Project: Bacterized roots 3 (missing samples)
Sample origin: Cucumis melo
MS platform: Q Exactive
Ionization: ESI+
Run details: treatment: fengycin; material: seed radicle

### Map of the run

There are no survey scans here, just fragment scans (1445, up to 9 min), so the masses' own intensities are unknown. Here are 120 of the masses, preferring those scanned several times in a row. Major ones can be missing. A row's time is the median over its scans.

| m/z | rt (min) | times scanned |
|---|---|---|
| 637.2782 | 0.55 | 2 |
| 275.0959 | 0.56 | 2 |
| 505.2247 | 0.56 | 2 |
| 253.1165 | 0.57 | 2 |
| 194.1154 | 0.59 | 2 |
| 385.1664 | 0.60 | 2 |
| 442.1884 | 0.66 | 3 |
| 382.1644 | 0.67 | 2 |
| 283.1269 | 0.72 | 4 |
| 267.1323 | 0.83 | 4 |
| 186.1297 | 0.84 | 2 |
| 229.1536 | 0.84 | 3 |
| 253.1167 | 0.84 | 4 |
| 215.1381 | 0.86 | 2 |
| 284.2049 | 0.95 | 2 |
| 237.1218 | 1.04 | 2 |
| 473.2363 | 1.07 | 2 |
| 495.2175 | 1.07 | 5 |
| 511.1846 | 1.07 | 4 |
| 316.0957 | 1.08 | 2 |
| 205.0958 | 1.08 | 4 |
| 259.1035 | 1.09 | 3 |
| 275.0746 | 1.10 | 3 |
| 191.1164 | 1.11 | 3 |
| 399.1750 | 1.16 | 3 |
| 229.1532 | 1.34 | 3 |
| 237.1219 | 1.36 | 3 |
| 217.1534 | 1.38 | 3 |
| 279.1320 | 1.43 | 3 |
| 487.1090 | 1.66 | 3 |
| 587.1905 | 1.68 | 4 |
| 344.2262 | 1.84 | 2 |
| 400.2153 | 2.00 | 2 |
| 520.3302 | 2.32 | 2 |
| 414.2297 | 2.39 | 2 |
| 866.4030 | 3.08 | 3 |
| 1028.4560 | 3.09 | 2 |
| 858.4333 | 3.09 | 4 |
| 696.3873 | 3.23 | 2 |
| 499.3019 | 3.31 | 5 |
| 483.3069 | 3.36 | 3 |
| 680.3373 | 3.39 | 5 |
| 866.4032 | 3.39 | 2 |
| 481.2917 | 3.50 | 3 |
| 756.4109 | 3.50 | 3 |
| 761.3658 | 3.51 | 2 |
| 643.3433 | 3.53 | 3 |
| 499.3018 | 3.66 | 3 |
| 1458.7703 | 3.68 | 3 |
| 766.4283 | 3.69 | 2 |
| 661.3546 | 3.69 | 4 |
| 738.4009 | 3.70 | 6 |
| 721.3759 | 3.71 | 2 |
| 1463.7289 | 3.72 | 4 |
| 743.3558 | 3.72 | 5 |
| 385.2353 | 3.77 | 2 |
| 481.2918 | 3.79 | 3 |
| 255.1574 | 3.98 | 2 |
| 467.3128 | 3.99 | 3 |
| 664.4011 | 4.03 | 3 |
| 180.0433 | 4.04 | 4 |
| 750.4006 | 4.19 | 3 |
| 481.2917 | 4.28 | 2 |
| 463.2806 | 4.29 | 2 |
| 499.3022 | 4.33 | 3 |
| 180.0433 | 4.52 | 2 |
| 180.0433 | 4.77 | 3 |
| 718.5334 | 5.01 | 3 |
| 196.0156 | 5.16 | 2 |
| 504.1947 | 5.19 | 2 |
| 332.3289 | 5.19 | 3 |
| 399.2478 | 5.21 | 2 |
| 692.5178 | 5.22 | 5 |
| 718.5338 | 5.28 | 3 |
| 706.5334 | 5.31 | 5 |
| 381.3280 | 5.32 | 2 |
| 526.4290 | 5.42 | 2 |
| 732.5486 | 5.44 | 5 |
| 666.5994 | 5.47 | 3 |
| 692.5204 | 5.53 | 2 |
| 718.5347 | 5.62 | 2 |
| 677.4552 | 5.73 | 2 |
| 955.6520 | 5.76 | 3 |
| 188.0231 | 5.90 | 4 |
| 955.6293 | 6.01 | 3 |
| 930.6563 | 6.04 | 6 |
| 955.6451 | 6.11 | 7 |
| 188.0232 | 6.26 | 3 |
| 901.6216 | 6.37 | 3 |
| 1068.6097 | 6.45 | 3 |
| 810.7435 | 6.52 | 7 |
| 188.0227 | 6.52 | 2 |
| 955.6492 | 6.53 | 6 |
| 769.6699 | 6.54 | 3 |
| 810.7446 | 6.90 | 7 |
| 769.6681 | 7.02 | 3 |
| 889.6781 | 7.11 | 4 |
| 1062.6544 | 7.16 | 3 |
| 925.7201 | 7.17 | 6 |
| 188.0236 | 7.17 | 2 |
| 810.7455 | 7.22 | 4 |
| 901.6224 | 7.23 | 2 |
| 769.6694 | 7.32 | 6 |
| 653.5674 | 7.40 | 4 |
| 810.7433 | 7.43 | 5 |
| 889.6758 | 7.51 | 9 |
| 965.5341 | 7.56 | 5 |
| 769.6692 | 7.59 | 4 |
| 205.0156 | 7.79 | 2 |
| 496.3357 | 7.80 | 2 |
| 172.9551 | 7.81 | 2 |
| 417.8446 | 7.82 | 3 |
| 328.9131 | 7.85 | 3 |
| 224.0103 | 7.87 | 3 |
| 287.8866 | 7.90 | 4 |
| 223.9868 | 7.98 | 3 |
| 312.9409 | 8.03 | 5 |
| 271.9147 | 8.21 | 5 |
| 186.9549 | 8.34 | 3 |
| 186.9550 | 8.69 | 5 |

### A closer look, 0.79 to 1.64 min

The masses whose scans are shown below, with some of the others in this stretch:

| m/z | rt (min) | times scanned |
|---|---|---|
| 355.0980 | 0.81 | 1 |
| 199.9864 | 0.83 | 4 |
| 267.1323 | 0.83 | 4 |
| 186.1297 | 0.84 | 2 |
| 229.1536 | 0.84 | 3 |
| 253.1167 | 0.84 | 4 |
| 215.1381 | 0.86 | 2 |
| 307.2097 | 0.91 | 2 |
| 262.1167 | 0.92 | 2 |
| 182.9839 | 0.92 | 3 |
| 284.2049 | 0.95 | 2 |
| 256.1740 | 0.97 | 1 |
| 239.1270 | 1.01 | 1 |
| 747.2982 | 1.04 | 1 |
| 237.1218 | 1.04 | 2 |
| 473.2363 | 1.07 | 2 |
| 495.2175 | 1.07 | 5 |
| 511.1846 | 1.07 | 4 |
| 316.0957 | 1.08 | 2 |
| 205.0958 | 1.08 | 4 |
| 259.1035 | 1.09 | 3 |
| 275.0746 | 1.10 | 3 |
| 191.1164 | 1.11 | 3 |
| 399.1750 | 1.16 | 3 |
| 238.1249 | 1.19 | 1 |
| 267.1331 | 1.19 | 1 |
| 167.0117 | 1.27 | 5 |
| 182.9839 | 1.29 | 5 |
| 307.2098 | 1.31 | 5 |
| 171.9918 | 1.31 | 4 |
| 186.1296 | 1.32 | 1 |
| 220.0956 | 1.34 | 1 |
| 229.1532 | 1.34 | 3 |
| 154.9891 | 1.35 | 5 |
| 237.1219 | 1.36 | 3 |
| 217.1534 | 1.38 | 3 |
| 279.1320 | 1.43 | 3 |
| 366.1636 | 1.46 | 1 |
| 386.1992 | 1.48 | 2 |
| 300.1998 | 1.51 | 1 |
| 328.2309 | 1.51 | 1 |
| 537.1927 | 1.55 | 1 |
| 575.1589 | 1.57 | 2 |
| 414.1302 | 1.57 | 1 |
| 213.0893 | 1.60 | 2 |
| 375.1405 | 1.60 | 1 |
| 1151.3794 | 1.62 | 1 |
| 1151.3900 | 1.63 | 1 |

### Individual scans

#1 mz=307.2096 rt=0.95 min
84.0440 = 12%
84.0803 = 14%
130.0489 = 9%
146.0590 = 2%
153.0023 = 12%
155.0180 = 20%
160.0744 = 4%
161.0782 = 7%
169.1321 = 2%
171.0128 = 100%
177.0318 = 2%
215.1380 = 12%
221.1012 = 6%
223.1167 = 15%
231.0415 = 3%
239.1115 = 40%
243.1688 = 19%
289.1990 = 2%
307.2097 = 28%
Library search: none. No confident formula. Low-mass fragments fit 84.0803 C5H10N+, 84.0440 C4H6NO+.

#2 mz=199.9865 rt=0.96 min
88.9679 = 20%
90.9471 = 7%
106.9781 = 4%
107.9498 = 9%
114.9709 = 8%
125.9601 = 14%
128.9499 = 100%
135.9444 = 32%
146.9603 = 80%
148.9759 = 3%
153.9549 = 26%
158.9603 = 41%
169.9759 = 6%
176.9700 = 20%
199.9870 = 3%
Likely inorganic or metal-containing ion. Confidence 0.80.

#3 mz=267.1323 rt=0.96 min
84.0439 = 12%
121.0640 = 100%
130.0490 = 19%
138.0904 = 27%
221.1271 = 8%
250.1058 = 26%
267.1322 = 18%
Likely gamma-glutamyltyramine, NC(CCC(=O)NCCc1ccc(O)cc1)C(=O)O (C13H18N2O4, [M+H]+). Confidence 0.72.
Fragment ions:
267.1322: C13H19N2O4+ (precursor)
250.1058: C13H16NO4+ (NH3 lost)
221.1271: C12H17N2O2+ (CH2O2 lost)
138.0904: C8H12NO+ (piece *NCCc1ccc(O)cc1)
130.0490: C5H8NO3+ (piece *C(=O)CCC(N)C(=O)O)
121.0640: C8H9O+ (piece *CCc1ccc(O)cc1)
84.0439: C4H6NO+
Possible structures for C13H18N2O4 [M+H]+ (probability):
gamma-glutamyltyramine, NC(CCC(=O)NCCc1ccc(O)cc1)C(=O)O: 0.72
NC(=O)CCC(NCCc1ccc(O)cc1)C(=O)O: 0.03
not listed: 0.25

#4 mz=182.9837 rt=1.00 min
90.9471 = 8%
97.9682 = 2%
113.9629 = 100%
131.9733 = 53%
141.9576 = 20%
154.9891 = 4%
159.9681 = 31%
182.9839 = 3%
Likely inorganic or metal-containing ion. Confidence 0.80.

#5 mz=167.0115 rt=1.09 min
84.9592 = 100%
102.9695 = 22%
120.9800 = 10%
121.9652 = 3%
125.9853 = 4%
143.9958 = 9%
Likely inorganic or metal-containing ion. Confidence 0.80.

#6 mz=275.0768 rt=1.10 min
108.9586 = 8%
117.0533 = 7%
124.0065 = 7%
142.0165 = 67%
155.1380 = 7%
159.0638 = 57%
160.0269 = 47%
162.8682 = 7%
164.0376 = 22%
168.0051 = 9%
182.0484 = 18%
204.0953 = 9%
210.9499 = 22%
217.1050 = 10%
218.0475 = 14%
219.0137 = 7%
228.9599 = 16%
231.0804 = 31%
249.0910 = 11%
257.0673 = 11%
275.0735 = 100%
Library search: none. Formula candidates: C10H16N2O5P+, score 0.64. If right, neutral C10H15N2O5P, [M+H]+. If C10H16N2O5P+: assigned ions: 257.0673 C10H14N2O4P+, 168.0051 C3H7NO5P+. Neutral losses: H2O to 257.0673, C4H8 to 219.0137.

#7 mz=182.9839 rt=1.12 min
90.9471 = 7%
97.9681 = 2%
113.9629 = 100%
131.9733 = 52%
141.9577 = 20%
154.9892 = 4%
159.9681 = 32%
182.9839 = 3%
Likely inorganic or metal-containing ion. Confidence 0.80.

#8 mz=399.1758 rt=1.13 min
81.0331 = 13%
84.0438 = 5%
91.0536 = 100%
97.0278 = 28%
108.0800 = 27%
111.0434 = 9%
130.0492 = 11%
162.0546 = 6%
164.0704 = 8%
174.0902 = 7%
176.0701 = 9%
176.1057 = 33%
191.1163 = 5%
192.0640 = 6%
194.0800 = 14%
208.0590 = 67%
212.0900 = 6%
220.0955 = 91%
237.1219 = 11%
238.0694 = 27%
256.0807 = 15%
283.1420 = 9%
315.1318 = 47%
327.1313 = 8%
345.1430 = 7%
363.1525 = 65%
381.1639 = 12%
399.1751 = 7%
Likely metal adduct ion. Confidence 0.61.

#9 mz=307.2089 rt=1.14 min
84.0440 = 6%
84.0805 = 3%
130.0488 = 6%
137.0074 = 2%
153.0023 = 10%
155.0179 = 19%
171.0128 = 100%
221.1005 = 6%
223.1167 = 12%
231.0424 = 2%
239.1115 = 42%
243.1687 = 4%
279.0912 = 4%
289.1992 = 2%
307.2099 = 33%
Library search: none. No confident formula. Low-mass fragments fit 84.0440 C4H6NO+.

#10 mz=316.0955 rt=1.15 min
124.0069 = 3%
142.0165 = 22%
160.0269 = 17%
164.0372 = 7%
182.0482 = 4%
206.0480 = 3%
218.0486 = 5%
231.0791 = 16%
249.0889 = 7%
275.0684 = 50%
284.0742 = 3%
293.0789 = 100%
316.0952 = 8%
Reads as calcium adduct ion (CaC16H20O4+). Confidence 0.86.

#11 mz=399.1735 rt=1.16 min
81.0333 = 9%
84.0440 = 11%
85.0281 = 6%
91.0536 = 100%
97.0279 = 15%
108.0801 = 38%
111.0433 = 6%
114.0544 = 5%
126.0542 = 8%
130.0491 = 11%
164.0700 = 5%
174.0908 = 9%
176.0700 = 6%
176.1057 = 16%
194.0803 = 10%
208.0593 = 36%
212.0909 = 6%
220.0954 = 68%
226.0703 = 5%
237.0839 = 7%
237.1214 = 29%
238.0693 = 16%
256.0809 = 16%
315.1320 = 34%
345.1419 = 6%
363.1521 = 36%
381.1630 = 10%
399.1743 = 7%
Likely metal adduct ion. Confidence 0.61.

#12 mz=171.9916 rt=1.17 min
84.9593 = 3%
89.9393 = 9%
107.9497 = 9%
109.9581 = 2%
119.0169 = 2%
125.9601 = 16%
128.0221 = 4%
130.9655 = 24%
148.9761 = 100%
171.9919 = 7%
Likely inorganic or metal-containing ion. Confidence 0.80.

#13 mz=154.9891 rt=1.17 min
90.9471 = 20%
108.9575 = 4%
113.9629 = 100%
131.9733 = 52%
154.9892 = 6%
Likely inorganic or metal-containing ion. Confidence 0.80.

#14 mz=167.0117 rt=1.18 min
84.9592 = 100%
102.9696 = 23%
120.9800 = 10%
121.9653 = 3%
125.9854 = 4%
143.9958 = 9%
Likely inorganic or metal-containing ion. Confidence 0.80.

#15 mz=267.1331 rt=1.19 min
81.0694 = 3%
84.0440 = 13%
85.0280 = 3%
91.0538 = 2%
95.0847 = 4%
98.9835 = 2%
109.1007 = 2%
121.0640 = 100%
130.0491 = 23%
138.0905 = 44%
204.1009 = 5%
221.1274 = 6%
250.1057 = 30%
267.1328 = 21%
Likely gamma-glutamyltyramine, NC(CCC(=O)NCCc1ccc(O)cc1)C(=O)O (C13H18N2O4, [M+H]+). Confidence 0.71. Likely class: Carboxylic acids and derivatives.
Fragment ions:
267.1328: C13H19N2O4+ (precursor)
250.1057: C13H16NO4+ (NH3 lost)
221.1274: C12H17N2O2+ (CH2O2 lost)
204.1009: C12H14NO2+ (CH5NO2 lost)
138.0905: C8H12NO+ (piece *NCCc1ccc(O)cc1)
130.0491: C5H8NO3+ (piece *C(=O)CCC(N)C(=O)O)
121.0640: C8H9O+ (piece *CCc1ccc(O)cc1)
84.0440: C4H6NO+
Possible structures for C13H18N2O4 [M+H]+ (probability):
gamma-glutamyltyramine, NC(CCC(=O)NCCc1ccc(O)cc1)C(=O)O: 0.71
NC(=O)CCC(NCCc1ccc(O)cc1)C(=O)O: 0.03
not listed: 0.26

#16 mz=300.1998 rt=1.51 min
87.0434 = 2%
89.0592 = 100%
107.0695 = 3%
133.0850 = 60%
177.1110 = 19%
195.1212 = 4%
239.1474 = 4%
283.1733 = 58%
Hexaethylene glycol, OCCOCCOCCOCCOCCOCCO; C12H26O7, [M+NH4]+. No standard was run. Confidence 0.95. Likely class: Organooxygen compounds.
Fragment ions:
283.1733: C12H27O7+ (NH3 lost)
133.0850: C6H13O3+ (piece *CCOCCOCCO)
89.0592: C4H9O2+ (piece *CCOCCO)
Possible structures for C12H26O7 [M+NH4]+ (probability):
Hexaethylene glycol, OCCOCCOCCOCCOCCOCCO: 0.95
not listed: 0.05

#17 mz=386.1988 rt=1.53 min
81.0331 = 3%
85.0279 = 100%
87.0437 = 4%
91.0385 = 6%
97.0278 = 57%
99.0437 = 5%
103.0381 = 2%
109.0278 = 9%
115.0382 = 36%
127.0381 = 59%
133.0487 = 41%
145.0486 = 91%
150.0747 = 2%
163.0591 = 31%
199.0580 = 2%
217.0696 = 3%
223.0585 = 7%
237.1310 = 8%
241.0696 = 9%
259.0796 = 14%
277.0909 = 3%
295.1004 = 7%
Ion C15H32NO10+, likely [M+NH4]+ of C15H28O10; structure open. Confidence 1.00.
Fragment ions:
237.1310: C10H21O6+
163.0591: C6H11O5+
145.0486: C6H9O4+
133.0487: C5H9O4+
127.0381: C6H7O3+
115.0382: C5H7O3+
109.0278: C6H5O2+
99.0437: C5H7O2+
97.0278: C5H5O2+
91.0385: C3H7O3+
87.0437: C4H7O2+
85.0279: C4H5O2+
Possible structures for C15H28O10 [M+NH4]+ (probability):
CCCCOC1OC(COC2OCC(O)C(O)C2O)C(O)C(O)C1O (in silico): 0.07
CCC(C)OC1OC(COC2OCC(O)C(O)C2O)C(O)C(O)C1O (in silico): 0.05
CC(C)COC1OC(COC2OCC(O)C(O)C2O)C(O)C(O)C1O (in silico): 0.04
not listed: 0.84

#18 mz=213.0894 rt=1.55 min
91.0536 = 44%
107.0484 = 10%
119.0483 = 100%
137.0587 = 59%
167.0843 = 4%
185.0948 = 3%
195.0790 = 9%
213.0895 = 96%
Ion formula C14H13O2+; adduct and structure open. Confidence 1.00.
Fragment ions:
213.0895: C14H13O2+ (precursor)
195.0790: C14H11O+ (H2O lost)
137.0587: C8H9O2+ (C6H4 lost)
119.0483: C8H7O+ (C6H6O lost)
107.0484: C7H7O+
91.0536: C7H7+

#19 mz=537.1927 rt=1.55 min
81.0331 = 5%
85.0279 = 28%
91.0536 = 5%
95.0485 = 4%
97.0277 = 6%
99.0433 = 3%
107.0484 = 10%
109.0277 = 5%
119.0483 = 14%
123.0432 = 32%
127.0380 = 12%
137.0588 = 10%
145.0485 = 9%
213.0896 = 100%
Tentative composition C26H33O12+. Confidence 0.84.
Fragment ions:
213.0896: C14H13O2+
145.0485: C6H9O4+
137.0588: C8H9O2+
127.0380: C6H7O3+
123.0432: C7H7O2+
119.0483: C8H7O+
109.0277: C6H5O2+
107.0484: C7H7O+
97.0277: C5H5O2+
95.0485: C6H7O+
91.0536: C7H7+
85.0279: C4H5O2+
81.0331: C5H5O+

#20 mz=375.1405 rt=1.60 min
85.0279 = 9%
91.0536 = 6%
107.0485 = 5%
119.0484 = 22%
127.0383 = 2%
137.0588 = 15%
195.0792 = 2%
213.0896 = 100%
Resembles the [M+H]+ spectrum of E-Resveratroloside (OCC1OC(Oc2ccc(C=Cc3cc(O)cc(O)c3)cc2)C(O)C(O)C1O, m/z 391.1387); the precursor differs by -O. (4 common, 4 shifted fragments) Formula C20H22O7, [M+H]+. Reads as one oxygen fewer (a deoxy form). Treat the relationship as a lead only.
Fragment ions:
213.0896: C14H13O2+
195.0792: C14H11O+
127.0383: C6H7O3+
119.0484: C8H7O+
107.0485: C7H7O+
91.0536: C7H7+
85.0279: C4H5O2+

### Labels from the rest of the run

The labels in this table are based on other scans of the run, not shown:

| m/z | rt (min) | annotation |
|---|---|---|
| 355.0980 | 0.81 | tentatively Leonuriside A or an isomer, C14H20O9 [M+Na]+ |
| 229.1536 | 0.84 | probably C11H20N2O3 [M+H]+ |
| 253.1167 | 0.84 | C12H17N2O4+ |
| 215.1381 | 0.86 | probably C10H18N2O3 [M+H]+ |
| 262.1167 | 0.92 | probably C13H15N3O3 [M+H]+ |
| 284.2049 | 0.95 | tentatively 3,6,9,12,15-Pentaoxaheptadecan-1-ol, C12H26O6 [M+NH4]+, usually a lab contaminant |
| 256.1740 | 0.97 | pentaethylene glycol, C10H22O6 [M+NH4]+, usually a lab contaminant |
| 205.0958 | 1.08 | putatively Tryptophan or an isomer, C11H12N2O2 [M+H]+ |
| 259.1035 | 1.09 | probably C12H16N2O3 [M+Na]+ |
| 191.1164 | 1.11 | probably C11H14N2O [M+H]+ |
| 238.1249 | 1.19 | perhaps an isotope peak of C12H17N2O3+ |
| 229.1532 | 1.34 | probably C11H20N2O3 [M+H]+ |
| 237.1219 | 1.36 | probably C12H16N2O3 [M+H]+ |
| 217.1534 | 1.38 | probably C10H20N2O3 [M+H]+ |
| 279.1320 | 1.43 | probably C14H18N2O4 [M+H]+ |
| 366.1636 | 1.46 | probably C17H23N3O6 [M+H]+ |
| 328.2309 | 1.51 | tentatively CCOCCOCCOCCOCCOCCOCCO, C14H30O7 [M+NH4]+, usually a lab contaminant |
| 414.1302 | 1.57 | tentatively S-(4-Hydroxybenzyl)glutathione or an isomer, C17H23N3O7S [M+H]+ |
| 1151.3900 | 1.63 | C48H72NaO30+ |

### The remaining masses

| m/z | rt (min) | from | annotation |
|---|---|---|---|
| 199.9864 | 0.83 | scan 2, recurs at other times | probably an inorganic or metal-containing ion (perhaps background, or a peak's tail) |
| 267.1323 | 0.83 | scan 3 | likely gamma-glutamyltyramine, C13H18N2O4 [M+H]+ |
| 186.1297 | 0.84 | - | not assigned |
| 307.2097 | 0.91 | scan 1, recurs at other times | not assigned (perhaps background, or a peak's tail) |
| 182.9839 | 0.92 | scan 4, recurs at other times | probably an inorganic or metal-containing ion (perhaps background, or a peak's tail) |
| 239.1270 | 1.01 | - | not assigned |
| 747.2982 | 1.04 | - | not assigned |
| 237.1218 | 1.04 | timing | probably [M+H]+ of the molecule that gives 259.1035 (C12H16N2O3) |
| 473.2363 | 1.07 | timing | probably [2M+H]+ of the molecule that gives 259.1035 (C12H16N2O3) |
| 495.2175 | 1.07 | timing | probably [2M+Na]+ of the molecule that gives 259.1035 (C12H16N2O3) |
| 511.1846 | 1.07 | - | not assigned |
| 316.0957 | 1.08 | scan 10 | probably a calcium adduct ion |
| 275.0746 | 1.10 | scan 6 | not assigned |
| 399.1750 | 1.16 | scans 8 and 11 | probably a metal adduct ion |
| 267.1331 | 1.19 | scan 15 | likely gamma-glutamyltyramine, C13H18N2O4 [M+H]+ |
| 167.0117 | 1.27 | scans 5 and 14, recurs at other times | probably an inorganic or metal-containing ion (perhaps background, or a peak's tail) |
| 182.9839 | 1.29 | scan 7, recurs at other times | probably an inorganic or metal-containing ion (perhaps background, or a peak's tail) |
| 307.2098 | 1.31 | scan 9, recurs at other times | not assigned (perhaps background, or a peak's tail) |
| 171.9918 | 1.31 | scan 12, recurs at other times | probably an inorganic or metal-containing ion (perhaps background, or a peak's tail) |
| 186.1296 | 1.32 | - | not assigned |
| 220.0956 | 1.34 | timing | probably [M+H-NH3]+ of the molecule that gives 237.1219 (C12H16N2O3) |
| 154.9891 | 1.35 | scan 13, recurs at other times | probably an inorganic or metal-containing ion (perhaps background, or a peak's tail) |
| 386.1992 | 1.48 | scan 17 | probably C15H28O10 [M+NH4]+ |
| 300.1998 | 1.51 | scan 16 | Hexaethylene glycol, C12H26O7 [M+NH4]+, usually a lab contaminant |
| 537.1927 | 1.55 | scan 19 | tentatively C26H33O12+ |
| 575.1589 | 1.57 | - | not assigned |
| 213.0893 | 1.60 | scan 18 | C14H13O2+ |
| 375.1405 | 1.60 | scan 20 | probably C20H22O7 [M+H]+ |
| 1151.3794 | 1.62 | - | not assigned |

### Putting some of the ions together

- At 1.09 min, 4 masses probably come from one molecule, C12H16N2O3: 259.1035 [M+Na]+, 237.1218 [M+H]+, 473.2363 [2M+H]+ and 495.2175 [2M+Na]+.
- At 1.36 min, 2 masses probably come from one molecule, C12H16N2O3: 237.1219 [M+H]+ and 220.0956 [M+H-NH3]+.